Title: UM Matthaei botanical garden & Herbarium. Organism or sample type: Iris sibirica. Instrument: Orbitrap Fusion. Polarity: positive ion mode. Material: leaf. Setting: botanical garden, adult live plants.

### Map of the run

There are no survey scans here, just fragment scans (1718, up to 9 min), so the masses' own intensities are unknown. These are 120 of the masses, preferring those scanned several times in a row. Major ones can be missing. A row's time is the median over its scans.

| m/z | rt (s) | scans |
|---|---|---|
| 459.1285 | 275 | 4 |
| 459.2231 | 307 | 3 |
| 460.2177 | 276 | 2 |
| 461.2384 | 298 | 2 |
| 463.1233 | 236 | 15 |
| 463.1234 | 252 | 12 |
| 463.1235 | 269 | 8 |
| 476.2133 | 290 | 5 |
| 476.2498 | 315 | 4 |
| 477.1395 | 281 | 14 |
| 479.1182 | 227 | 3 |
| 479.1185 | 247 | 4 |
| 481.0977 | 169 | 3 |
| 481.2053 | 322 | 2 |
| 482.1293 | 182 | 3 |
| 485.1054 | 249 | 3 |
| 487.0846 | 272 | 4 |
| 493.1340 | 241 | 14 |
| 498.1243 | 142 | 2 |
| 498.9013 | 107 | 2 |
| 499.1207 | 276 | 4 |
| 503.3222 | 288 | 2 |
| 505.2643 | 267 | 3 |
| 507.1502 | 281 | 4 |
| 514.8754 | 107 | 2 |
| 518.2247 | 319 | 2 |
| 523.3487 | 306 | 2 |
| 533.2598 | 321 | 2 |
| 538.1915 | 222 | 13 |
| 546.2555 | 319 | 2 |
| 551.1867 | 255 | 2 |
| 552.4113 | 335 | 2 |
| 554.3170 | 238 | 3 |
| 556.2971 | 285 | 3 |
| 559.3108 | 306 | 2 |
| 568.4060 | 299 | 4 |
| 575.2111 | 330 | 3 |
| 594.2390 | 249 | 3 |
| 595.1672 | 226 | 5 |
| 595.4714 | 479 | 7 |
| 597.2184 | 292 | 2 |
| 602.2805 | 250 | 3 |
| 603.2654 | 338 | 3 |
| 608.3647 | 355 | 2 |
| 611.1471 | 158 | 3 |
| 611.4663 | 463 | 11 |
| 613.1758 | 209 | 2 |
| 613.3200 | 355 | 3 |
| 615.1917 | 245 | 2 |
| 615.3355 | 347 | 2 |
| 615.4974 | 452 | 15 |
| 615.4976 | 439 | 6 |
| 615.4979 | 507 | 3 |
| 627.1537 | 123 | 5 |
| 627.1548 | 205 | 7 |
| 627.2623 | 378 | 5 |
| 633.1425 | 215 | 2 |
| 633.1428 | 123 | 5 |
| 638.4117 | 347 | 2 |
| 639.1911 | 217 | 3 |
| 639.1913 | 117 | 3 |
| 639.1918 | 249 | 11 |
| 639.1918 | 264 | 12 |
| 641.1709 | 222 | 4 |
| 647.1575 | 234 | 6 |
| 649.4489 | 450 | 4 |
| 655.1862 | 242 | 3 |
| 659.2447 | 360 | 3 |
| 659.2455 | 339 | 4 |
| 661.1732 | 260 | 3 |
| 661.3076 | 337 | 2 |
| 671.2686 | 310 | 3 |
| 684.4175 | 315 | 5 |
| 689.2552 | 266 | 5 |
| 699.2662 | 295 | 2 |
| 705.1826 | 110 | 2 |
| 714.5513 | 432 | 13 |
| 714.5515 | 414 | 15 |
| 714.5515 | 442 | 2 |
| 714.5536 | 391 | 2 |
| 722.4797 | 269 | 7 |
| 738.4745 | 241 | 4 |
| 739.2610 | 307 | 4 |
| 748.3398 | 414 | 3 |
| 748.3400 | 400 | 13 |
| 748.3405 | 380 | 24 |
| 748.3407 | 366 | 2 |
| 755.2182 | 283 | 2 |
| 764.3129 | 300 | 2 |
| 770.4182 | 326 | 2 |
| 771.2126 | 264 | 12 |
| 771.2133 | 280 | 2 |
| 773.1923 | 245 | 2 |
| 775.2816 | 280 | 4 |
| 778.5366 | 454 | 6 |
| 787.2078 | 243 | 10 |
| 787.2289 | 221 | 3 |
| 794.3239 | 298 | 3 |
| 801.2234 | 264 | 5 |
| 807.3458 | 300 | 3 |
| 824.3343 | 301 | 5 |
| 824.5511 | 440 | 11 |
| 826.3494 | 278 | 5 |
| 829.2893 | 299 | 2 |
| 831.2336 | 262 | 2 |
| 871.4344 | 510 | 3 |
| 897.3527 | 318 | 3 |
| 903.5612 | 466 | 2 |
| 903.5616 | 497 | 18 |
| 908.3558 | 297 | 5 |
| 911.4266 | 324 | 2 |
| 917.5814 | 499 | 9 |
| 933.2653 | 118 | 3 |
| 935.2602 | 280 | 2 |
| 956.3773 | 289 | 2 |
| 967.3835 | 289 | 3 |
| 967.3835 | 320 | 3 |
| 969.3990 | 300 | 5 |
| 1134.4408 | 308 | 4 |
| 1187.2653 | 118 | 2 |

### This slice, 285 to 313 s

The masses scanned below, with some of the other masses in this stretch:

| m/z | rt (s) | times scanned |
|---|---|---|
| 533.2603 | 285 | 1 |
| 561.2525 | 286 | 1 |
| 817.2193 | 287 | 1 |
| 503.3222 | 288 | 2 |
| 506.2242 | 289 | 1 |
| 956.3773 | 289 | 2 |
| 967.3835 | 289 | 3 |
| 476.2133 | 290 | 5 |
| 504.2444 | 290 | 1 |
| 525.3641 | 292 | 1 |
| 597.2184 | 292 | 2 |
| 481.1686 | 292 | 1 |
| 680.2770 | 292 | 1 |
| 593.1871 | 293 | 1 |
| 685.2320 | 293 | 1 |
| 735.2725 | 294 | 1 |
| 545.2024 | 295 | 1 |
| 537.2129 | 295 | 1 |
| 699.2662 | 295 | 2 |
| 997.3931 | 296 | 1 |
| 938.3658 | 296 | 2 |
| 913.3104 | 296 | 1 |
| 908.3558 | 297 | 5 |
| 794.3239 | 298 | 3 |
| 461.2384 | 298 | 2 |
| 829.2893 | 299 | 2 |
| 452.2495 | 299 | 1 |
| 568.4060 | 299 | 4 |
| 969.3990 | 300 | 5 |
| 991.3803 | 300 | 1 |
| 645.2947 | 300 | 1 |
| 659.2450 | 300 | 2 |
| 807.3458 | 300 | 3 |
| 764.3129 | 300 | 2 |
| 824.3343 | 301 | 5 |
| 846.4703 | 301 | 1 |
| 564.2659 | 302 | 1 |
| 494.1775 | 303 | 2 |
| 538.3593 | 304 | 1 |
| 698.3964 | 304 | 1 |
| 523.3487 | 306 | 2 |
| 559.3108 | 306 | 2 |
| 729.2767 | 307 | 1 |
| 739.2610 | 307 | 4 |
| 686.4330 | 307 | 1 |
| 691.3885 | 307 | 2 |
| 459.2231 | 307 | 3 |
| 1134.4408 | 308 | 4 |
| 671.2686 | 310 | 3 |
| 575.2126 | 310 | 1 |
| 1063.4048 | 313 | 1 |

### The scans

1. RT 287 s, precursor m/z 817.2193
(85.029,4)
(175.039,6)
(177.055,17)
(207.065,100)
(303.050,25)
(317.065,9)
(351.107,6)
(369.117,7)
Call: Ion formula C38H41O20+; adduct and structure open. Confidence 1.00. Class: Flavonoids.
Peaks: 85.029 C4H5O2+; 175.039 C10H7O3+; 177.055 C10H9O3+; 207.065 C11H11O4+; 303.050 C15H11O7+; 317.065 C16H13O7+; 351.107 C17H19O8+; 369.117 C17H21O9+

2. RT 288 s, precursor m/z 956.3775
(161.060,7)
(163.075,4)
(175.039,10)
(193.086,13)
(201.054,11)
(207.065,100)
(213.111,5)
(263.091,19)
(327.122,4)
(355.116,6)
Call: Best ion formula, uncertain: C44H62NO22+. Another ion of the same compound would help confirm this. Confidence 0.51.
Peaks: 161.060 C10H9O2+; 163.075 C10H11O2+; 175.039 C10H7O3+; 193.086 C11H13O3+; 201.054 C12H9O3+; 207.065 C11H11O4+; 263.091 C14H15O5+; 327.122 C19H19O5+

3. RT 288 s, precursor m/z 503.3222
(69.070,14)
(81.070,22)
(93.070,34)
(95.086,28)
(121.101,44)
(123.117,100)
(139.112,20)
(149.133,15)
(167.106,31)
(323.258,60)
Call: Ion formula C26H47O9+; adduct and structure open. Confidence 0.93.
Peaks: 69.070 C5H9+; 81.070 C6H9+; 93.070 C7H9+; 95.086 C7H11+; 121.101 C9H13+; 123.117 C9H15+; 139.112 C9H15O+; 149.133 C11H17+; 167.106 C10H15O2+; 323.258 C20H35O3+

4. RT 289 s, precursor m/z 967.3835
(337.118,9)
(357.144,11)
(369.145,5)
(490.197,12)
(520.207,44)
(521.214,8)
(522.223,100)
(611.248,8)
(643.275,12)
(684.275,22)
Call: Best ion formula, uncertain: C47H59N4O18+. A better scan would help confirm this. Much of the strong signal is not assigned to this ion.

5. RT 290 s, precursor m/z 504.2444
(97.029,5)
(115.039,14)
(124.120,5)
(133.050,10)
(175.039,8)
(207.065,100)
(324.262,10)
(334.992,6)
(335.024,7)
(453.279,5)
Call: Ion formula C23H38NO11+; adduct and structure open. A better scan would help confirm this. Confidence 0.95.
Peaks: 97.029 C5H5O2+; 115.039 C5H7O3+; 133.050 C5H9O4+; 175.039 C10H7O3+; 207.065 C11H11O4+

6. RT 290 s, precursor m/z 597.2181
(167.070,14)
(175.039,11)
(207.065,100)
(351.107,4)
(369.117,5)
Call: Likely formula C28H36O14 ([M+H]+, ion C28H37O14+). Confidence 0.98.
Peaks: 167.070 C9H11O3+; 175.039 C10H7O3+; 207.065 C11H11O4+; 351.107 C17H19O8+

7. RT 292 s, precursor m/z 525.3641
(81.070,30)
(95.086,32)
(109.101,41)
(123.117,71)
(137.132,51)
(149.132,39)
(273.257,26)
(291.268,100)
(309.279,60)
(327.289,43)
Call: Best ion formula, uncertain: C26H53O10+. A better scan would help confirm this. Confidence 0.71.
Peaks: 81.070 C6H9+; 95.086 C7H11+; 109.101 C8H13+; 123.117 C9H15+; 137.132 C10H17+; 149.132 C11H17+; 273.257 C20H33+; 327.289 C20H39O3+

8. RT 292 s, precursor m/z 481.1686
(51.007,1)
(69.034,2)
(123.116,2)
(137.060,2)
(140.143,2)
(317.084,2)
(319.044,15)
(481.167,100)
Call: Small ions: 137.060 C8H9O2+, 123.116 C9H15+.

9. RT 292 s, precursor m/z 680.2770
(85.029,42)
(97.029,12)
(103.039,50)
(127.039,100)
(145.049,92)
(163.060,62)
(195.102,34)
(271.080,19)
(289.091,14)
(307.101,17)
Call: Likely formula C29H42O17 ([M+NH4]+, ion C29H46NO17+). Confidence 0.99.
Peaks: 85.029 C4H5O2+; 97.029 C5H5O2+; 103.039 C4H7O3+; 127.039 C6H7O3+; 145.049 C6H9O4+; 163.060 C6H11O5+; 195.102 C11H15O3+; 271.080 C12H15O7+; 289.091 C12H17O8+

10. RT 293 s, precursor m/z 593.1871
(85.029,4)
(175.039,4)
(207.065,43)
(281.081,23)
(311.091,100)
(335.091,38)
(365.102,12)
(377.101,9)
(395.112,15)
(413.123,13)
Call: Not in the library, but it fragments like Anomaloflavone (COc1ccc(-c2cc(=O)c3c(O)c(C4OC(CO)C(O)C(OC5OC(CO)C(O)C(O)C5O)C4O)c(O)cc3o2)cc1) offset by -15.9949 = -O. That gives C28H32O14 ([M+H]+). The formula is firmer than the structure.
Peaks: 281.081 C17H13O4+; 311.091 C18H15O5+; 335.091 C20H15O5+; 365.102 C21H17O6+; 395.112 C22H19O7+; 413.123 C22H21O8+

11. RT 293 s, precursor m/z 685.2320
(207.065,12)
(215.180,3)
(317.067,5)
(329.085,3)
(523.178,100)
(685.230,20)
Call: Appears at about the same time as scan 9, and the two masses fit one molecule, C29H42O17, as [M+NH4]+ there and [M+Na]+ here. That would make the ion C29H42NaO17+.
Peaks: 207.065 C11H11O4+; 523.178 C23H32NaO12+; 685.230 precursor

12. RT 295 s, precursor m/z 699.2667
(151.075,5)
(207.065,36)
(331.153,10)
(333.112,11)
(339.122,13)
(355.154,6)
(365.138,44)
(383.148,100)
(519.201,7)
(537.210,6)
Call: Best ion formula, uncertain: C36H43O14+. Another ion of the same compound would help confirm this. Confidence 0.57.
Peaks: 151.075 C9H11O2+; 207.065 C11H11O4+; 331.153 C19H23O5+; 333.112 C21H17O4+; 339.122 C20H19O5+; 355.154 C21H23O5+; 365.138 C22H21O5+; 383.148 C22H23O6+; 519.201 C30H31O8+

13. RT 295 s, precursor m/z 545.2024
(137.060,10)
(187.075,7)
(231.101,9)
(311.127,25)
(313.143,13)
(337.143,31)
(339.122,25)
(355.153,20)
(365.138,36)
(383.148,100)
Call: Best ion formula, uncertain: C28H33O11+. Confidence 0.51.
Peaks: 137.060 C8H9O2+; 187.075 C12H11O2+; 231.101 C14H15O3+; 311.127 C19H19O4+; 313.143 C19H21O4+; 337.143 C21H21O4+; 339.122 C20H19O5+; 355.153 C21H23O5+; 365.138 C22H21O5+; 383.148 C22H23O6+

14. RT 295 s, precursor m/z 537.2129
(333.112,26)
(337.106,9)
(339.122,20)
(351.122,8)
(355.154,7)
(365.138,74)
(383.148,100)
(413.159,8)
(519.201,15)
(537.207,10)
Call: Ranked ion formulas (unconfirmed): C30H33O9+ 0.83. If C30H33O9+: assigned product ions: 519.201 C30H31O8+, 413.159 C23H25O7+, 383.148 C22H23O6+, 365.138 C22H21O5+, 355.154 C21H23O5+, 351.122 C21H19O5+, 339.122 C20H19O5+, 337.106 C20H17O5+, 333.112 C21H17O4+.

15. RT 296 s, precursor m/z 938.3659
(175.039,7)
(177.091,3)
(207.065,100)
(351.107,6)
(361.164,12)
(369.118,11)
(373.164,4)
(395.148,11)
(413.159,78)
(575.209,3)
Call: Best ion formula, uncertain: C44H60NO21+. Confidence 0.77.
Peaks: 175.039 C10H7O3+; 207.065 C11H11O4+; 351.107 C17H19O8+; 361.164 C20H25O6+; 369.118 C17H21O9+; 395.148 C23H23O6+; 413.159 C23H25O7+

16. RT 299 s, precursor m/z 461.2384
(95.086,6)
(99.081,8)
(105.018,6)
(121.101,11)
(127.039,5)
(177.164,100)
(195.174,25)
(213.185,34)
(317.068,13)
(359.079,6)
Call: Likely formula C22H36O10 ([M+H]+, ion C22H37O10+). Confidence 0.75.
Peaks: 95.086 C7H11+; 99.081 C6H11O+; 105.018 C3H5O4+; 121.101 C9H13+; 127.039 C6H7O3+; 177.164 C13H21+; 195.174 C13H23O+; 213.185 C13H25O2+

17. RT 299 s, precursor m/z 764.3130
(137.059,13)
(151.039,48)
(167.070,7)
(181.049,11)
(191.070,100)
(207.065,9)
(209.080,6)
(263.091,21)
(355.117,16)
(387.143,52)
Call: [M+NH4]+ of C37H46O16; a weak lead is COc1cc(C2OC(c3cc(OC)c(OC(CO)C(O)c4ccc(OC5OC(CO)C(O)C(O)C5O)c(OC)c4)c(OC)c3)C3COCC23)ccc1O or something close to it. Confidence 0.52.
Peaks: 137.059 C8H9O2+; 151.039 C8H7O3+; 167.070 C9H11O3+; 181.049 C9H9O4+; 191.070 C11H11O3+; 207.065 C11H11O4+; 209.080 C11H13O4+; 263.091 C14H15O5+; 355.117 C20H19O6+; 387.143 C21H23O7+

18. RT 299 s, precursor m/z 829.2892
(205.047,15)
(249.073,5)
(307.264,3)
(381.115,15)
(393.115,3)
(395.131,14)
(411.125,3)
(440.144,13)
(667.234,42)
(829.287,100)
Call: Likely formula C39H50O18 ([M+Na]+, ion C39H50NaO18+). Confidence 0.95.
Peaks: 205.047 C9H10NaO4+; 249.073 C11H14NaO5+; 307.264 C20H35O2+; 381.115 C16H22NaO9+; 393.115 C17H22NaO9+; 395.131 C17H24NaO9+; 411.125 C17H24NaO10+; 440.144 C22H25NaO8+•; 829.287 precursor
Possible structures for C39H50O18 [M+Na]+ (probability): COc1cc(C2OCC3C(c4cc(OC)c(OC(CO)C(O)c5cc(OC)c(OC6OC(CO)C(O)C(O)C6O)c(OC)c5)c(OC)c4)OCC23)cc(OC)c1O, p=0.29; COc1cc(C(O)C(CO)Oc2c(OC)cc(C3OCC4C(c5cc(OC)c(OC6OC(CO)C(O)C(O)C6O)c(OC)c5)OCC34)cc2OC)cc(OC)c1O, p=0.07; COc1cc(C2OCC3C(c4cc(OC)c(OC(CO)C(O)c5ccc(OC)c(OC6OC(CO)C(O)C(O)C6O)c5OC)c(OC)c4)OCC23)cc(OC)c1O (in silico), p=0.03; other, p=0.61

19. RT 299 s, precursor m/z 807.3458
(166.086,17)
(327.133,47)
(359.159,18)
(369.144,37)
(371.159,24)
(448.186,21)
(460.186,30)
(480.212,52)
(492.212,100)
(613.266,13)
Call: [M+H]+ of C41H50N4O13; a weak lead is C=CC1=C(C)C(Cc2[nH]c(C3c4[nH]c(Cc5[nH]c(C=O)c(C)c5CCOC5OC(CO)C(O)C(O)C5O)c(C)c4C(=O)C3C(=O)OC)c(CCC(=O)O)c2C)NC1=O or something close to it. Confidence 0.59. Class: Tetrapyrroles and derivatives.
Peaks: 166.086 C9H12NO2+; 327.133 C18H19N2O4+; 359.159 C19H23N2O5+; 369.144 C20H21N2O5+; 371.159 C20H23N2O5+; 448.186 C25H26N3O5+; 460.186 C26H26N3O5+; 480.212 C26H30N3O6+; 492.212 C27H30N3O6+

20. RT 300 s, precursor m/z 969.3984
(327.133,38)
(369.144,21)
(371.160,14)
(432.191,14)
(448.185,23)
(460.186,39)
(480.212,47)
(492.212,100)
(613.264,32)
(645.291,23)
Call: Likely formula C47H60N4O18 ([M+H]+, ion C47H61N4O18+). Confidence 0.88.
Peaks: 327.133 C18H19N2O4+; 369.144 C20H21N2O5+; 371.160 C20H23N2O5+; 432.191 C25H26N3O4+; 448.185 C25H26N3O5+; 460.186 C26H26N3O5+; 480.212 C26H30N3O6+; 492.212 C27H30N3O6+
Possible structures for C47H60N4O18 [M+H]+ (probability): C=CC1=C(C)C(Cc2[nH]c(C3c4[nH]c(Cc5[nH]c(C=O)c(C)c5CCOC5OC(COC6OC(CO)C(O)C(O)C6O)C(O)C(O)C5O)c(C)c4C(=O)C3C(=O)OC)c(CCC(=O)O)c2C)NC1=O (in silico), p=0.04; C=CC1=C(C)C(Cc2[nH]c(C3c4[nH]c(Cc5[nH]c(C=O)c(C)c5CCOC5OC(CO)C(O)C(O)C5OC5OC(CO)C(O)C(O)C5O)c(C)c4C(=O)C3C(=O)OC)c(CCC(=O)O)c2C)NC1=O (in silico), p=0.03; C=CC1=C(C)C(Cc2[nH]c(C3c4[nH]c(Cc5[nH]c(C=O)c(C)c5CCOC5OC(CO)C(O)C(O)C5O)c(C)c4C(=O)C3C(=O)OC)c(CCC(=O)OC3OC(CO)C(O)C(O)C3O)c2C)NC1=O (in silico), p=0.03; other, p=0.90

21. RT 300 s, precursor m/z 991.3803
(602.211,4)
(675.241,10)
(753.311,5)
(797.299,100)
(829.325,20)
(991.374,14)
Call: Elutes with scan 20, and the two masses fit one molecule, C47H60N4O18, as [M+H]+ there and [M+Na]+ here. The ion is then C47H60N4NaO18+.
Peaks: 602.211 C30H33N3NaO9+; 991.374 precursor

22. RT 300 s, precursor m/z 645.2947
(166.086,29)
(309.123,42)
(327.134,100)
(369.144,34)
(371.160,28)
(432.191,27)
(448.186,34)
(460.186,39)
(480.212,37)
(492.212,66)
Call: [M+H]+ of C35H40N4O8; a weak lead is C=CC1=C(C)C(CC2=NC(=C3c4[nH]c(Cc5[nH]c(C=O)c(C)c5CCO)c(C)c4C(=O)C3C(=O)OC)C(CCC(=O)O)C2C)NC1=O or something close to it. Confidence 0.51. Class: Tetrapyrroles and derivatives.
Peaks: 166.086 C9H12NO2+; 309.123 C18H17N2O3+; 327.134 C18H19N2O4+; 369.144 C20H21N2O5+; 371.160 C20H23N2O5+; 432.191 C25H26N3O4+; 448.186 C25H26N3O5+; 460.186 C26H26N3O5+; 480.212 C26H30N3O6+; 492.212 C27H30N3O6+
Possible structures for C35H40N4O8 [M+H]+ (probability): C=CC1=C(C)C(CC2=NC(=C3c4[nH]c(Cc5[nH]c(C=O)c(C)c5CCO)c(C)c4C(=O)C3C(=O)OC)C(CCC(=O)O)C2C)NC1=O, p=0.30; other, p=0.70

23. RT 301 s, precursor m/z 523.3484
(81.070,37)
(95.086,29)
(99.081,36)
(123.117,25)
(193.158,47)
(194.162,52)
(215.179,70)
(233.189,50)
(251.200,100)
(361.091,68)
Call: Small ions: 123.117 C9H15+, 99.081 C6H11O+, 95.086 C7H11+.

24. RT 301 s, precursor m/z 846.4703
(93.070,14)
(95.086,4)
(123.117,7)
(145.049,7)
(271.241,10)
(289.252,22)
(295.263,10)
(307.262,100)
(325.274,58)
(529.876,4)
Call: Small ions: 145.049 C6H9O4+, 123.117 C9H15+, 93.070 C7H9+.

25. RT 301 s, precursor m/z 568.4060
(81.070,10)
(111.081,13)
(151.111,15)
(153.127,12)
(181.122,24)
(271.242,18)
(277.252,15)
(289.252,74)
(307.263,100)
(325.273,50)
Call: Small ions: 153.127 C10H17O+, 151.111 C10H15O+, 111.081 C7H11O+, 81.070 C6H9+.

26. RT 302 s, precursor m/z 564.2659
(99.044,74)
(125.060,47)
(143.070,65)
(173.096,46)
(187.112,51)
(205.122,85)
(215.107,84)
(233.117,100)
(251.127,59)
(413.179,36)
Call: Small ions: 173.096 C12H13O+, 143.070 C7H11O3+, 125.060 C7H9O2+, 99.044 C5H7O2+.

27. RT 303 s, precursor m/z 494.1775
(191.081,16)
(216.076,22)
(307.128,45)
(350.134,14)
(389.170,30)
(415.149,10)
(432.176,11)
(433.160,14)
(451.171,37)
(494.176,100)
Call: Ranked ion formulas (unconfirmed): C22H28N3O10+ 0.41. Neutral losses: HNCO to 451.171.

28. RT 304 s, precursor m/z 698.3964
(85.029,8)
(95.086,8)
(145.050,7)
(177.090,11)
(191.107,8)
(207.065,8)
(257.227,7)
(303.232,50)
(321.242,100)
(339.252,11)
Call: Likely formula C32H56O15 ([M+NH4]+, ion C32H60NO15+). Confidence 0.91.
Peaks: 85.029 C4H5O2+; 95.086 C7H11+; 145.050 C6H9O4+; 177.090 C11H13O2+; 191.107 C12H15O2+; 207.065 C11H11O4+; 257.227 C19H29+; 303.232 C20H31O2+; 321.242 C20H33O3+; 339.252 C20H35O4+

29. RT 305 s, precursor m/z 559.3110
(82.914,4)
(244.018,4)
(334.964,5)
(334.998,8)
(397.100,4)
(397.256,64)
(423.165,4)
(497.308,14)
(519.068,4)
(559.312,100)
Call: Best ion formula, uncertain: C26H48NaO11+. A better scan would help confirm this. Confidence 0.61.
Peaks: 397.256 C20H38NaO6+; 497.308 C25H46NaO8+; 559.312 precursor

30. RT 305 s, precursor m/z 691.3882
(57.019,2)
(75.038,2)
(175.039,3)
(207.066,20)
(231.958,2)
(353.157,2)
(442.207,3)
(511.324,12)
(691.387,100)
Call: Likely formula C32H60O14 ([M+Na]+, ion C32H60NaO14+). Another ion of the same compound would help confirm this. Confidence 0.91.
Peaks: 175.039 C10H7O3+; 207.066 C11H11O4+; 353.157 C16H26NaO7+; 511.324 C26H48NaO8+; 691.387 precursor

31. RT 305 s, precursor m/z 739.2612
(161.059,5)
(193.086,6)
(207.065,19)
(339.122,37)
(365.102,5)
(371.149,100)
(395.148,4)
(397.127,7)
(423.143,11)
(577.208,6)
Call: Ranked ion formulas (unconfirmed): C38H43O15+ 0.18.

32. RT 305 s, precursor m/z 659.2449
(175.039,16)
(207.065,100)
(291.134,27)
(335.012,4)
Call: Ranked ion formulas (unconfirmed): C32H39N2O13+ 0.17.

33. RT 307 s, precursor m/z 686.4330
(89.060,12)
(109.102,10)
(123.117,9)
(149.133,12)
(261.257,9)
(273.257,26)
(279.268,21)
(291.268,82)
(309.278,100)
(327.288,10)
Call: Appears at about the same time as scan 30, and the two masses fit one molecule, C32H60O14, as [M+Na]+ there and [M+NH4]+ here. The ion is then C32H64NO14+.
Peaks: 89.060 C4H9O2+; 109.102 C8H13+; 123.117 C9H15+; 149.133 C11H17+; 261.257 C19H33+; 273.257 C20H33+; 279.268 C19H35O+; 291.268 C20H35O+; 309.278 C20H37O2+

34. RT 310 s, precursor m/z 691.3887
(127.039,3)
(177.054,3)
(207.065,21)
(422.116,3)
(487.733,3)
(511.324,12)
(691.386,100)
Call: Likely formula C32H60O14 ([M+Na]+, ion C32H60NaO14+). Another ion of the same compound would help confirm this. Confidence 0.89.
Peaks: 127.039 C6H7O3+; 177.054 C10H9O3+; 207.065 C11H11O4+; 511.324 C26H48NaO8+; 691.386 precursor

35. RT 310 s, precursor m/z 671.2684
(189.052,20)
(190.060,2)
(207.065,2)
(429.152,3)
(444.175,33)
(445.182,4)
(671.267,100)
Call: Likely formula C33H44O13 ([M+Na]+, ion C33H44NaO13+). Confidence 0.93.
Peaks: 189.052 C9H10NaO3+; 207.065 C11H11O4+; 429.152 C21H26NaO8+; 444.175 C22H29NaO8+•; 671.267 precursor

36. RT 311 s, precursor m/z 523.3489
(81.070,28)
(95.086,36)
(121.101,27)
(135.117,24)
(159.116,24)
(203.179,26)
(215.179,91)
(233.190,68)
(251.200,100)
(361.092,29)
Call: Ranked ion formulas (unconfirmed): C27H47N4O6+ 0.22; C26H51O10+ 0.08. Small ions: 159.116 C12H15+, 135.117 C10H15+, 121.101 C9H13+, 95.086 C7H11+, 81.070 C6H9+.

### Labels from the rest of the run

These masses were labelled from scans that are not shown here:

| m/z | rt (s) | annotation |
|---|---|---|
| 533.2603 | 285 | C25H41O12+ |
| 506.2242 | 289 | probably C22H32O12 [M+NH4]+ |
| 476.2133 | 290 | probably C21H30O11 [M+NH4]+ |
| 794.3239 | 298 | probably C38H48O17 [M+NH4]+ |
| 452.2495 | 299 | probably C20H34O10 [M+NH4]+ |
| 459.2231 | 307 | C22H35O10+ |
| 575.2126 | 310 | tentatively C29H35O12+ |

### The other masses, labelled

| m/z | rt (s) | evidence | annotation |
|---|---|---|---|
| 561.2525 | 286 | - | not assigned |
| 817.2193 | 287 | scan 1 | C38H41O20+ |
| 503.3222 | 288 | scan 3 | C26H47O9+ |
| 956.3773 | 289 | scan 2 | tentatively C44H62NO22+ |
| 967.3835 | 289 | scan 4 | tentatively C47H59N4O18+ (the spectrum may be mixed) |
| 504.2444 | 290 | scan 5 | probably C23H38NO11+ |
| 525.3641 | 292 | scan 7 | tentatively C26H53O10+ |
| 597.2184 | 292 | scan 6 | probably C28H36O14 [M+H]+ |
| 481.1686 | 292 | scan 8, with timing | probably [M+Na]+ of the molecule that gives 476.2133 (C21H30O11) |
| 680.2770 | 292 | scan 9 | probably C29H42O17 [M+NH4]+ |
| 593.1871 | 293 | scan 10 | probably C28H32O14 [M+H]+ |
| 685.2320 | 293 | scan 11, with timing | probably [M+Na]+ of the molecule that gives 680.2770 (C29H42O17) |
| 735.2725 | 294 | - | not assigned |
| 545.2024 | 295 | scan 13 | tentatively C28H33O11+ |
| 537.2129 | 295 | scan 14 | not assigned |
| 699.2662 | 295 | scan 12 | tentatively C36H43O14+ |
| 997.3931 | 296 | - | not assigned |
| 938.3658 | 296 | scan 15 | tentatively C44H60NO21+ |
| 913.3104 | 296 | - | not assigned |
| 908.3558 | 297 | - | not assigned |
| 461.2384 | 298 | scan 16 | probably C22H36O10 [M+H]+ |
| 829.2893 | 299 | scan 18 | probably C39H50O18 [M+Na]+ |
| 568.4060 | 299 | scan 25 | not assigned |
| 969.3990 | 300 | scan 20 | probably C47H60N4O18 [M+H]+ |
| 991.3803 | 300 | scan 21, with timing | probably [M+Na]+ of the molecule that gives 969.3990 (C47H60N4O18) |
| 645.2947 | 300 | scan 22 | tentatively C=CC1=C(C)C(CC2=NC(=C3c4[nH]c(Cc5[nH]c(C=O)c(C)c5CCO)c(C)c4C(=O)C3C(=O)OC)C(CCC(=O)O)C2C)NC1=O or an isomer, C35H40N4O8 [M+H]+ |
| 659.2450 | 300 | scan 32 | not assigned |
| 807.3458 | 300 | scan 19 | tentatively C=CC1=C(C)C(Cc2[nH]c(C3c4[nH]c(Cc5[nH]c(C=O)c(C)c5CCOC5OC(CO)C(O)C(O)C5O)c(C)c4C(=O)C3C(=O)OC)c(CCC(=O)O)c2C)NC1=O or an isomer, C41H50N4O13 [M+H]+ |
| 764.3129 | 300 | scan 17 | tentatively COc1cc(C2OC(c3cc(OC)c(OC(CO)C(O)c4ccc(OC5OC(CO)C(O)C(O)C5O)c(OC)c4)c(OC)c3)C3COCC23)ccc1O or an isomer, C37H46O16 [M+NH4]+ |
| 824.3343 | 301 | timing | probably [M+NH4]+ of the molecule that gives 829.2893 (C39H50O18) |
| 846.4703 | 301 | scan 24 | not assigned |
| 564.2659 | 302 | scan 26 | not assigned |
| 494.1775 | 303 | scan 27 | not assigned |
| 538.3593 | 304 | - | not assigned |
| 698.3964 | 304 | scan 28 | probably C32H56O15 [M+NH4]+ |
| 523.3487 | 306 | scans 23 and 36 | not assigned |
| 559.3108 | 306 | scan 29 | tentatively C26H48NaO11+ |
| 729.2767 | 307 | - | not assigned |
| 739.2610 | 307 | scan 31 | not assigned |
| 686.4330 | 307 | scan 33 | probably C32H60O14 [M+NH4]+ |
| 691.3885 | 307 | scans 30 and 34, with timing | probably [M+Na]+ of the molecule that gives 686.4330 (C32H60O14) |
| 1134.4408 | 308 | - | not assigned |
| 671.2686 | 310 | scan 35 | probably C33H44O13 [M+Na]+ |
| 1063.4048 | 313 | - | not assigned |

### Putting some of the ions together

- At 290 s, 2 masses probably come from one molecule, C21H30O11: 476.2133 [M+NH4]+ and 481.1686 [M+Na]+.
- At 292 s, 2 masses probably come from one molecule, C29H42O17: 680.2770 [M+NH4]+ and 685.2320 [M+Na]+.
- At 299 s, 2 masses probably come from one molecule, C39H50O18: 829.2893 [M+Na]+ and 824.3343 [M+NH4]+.
- At 300 s, 2 masses probably come from one molecule, C47H60N4O18: 969.3990 [M+H]+ and 991.3803 [M+Na]+.
- At 307 s, 2 masses probably come from one molecule, C32H60O14: 686.4330 [M+NH4]+ and 691.3885 [M+Na]+.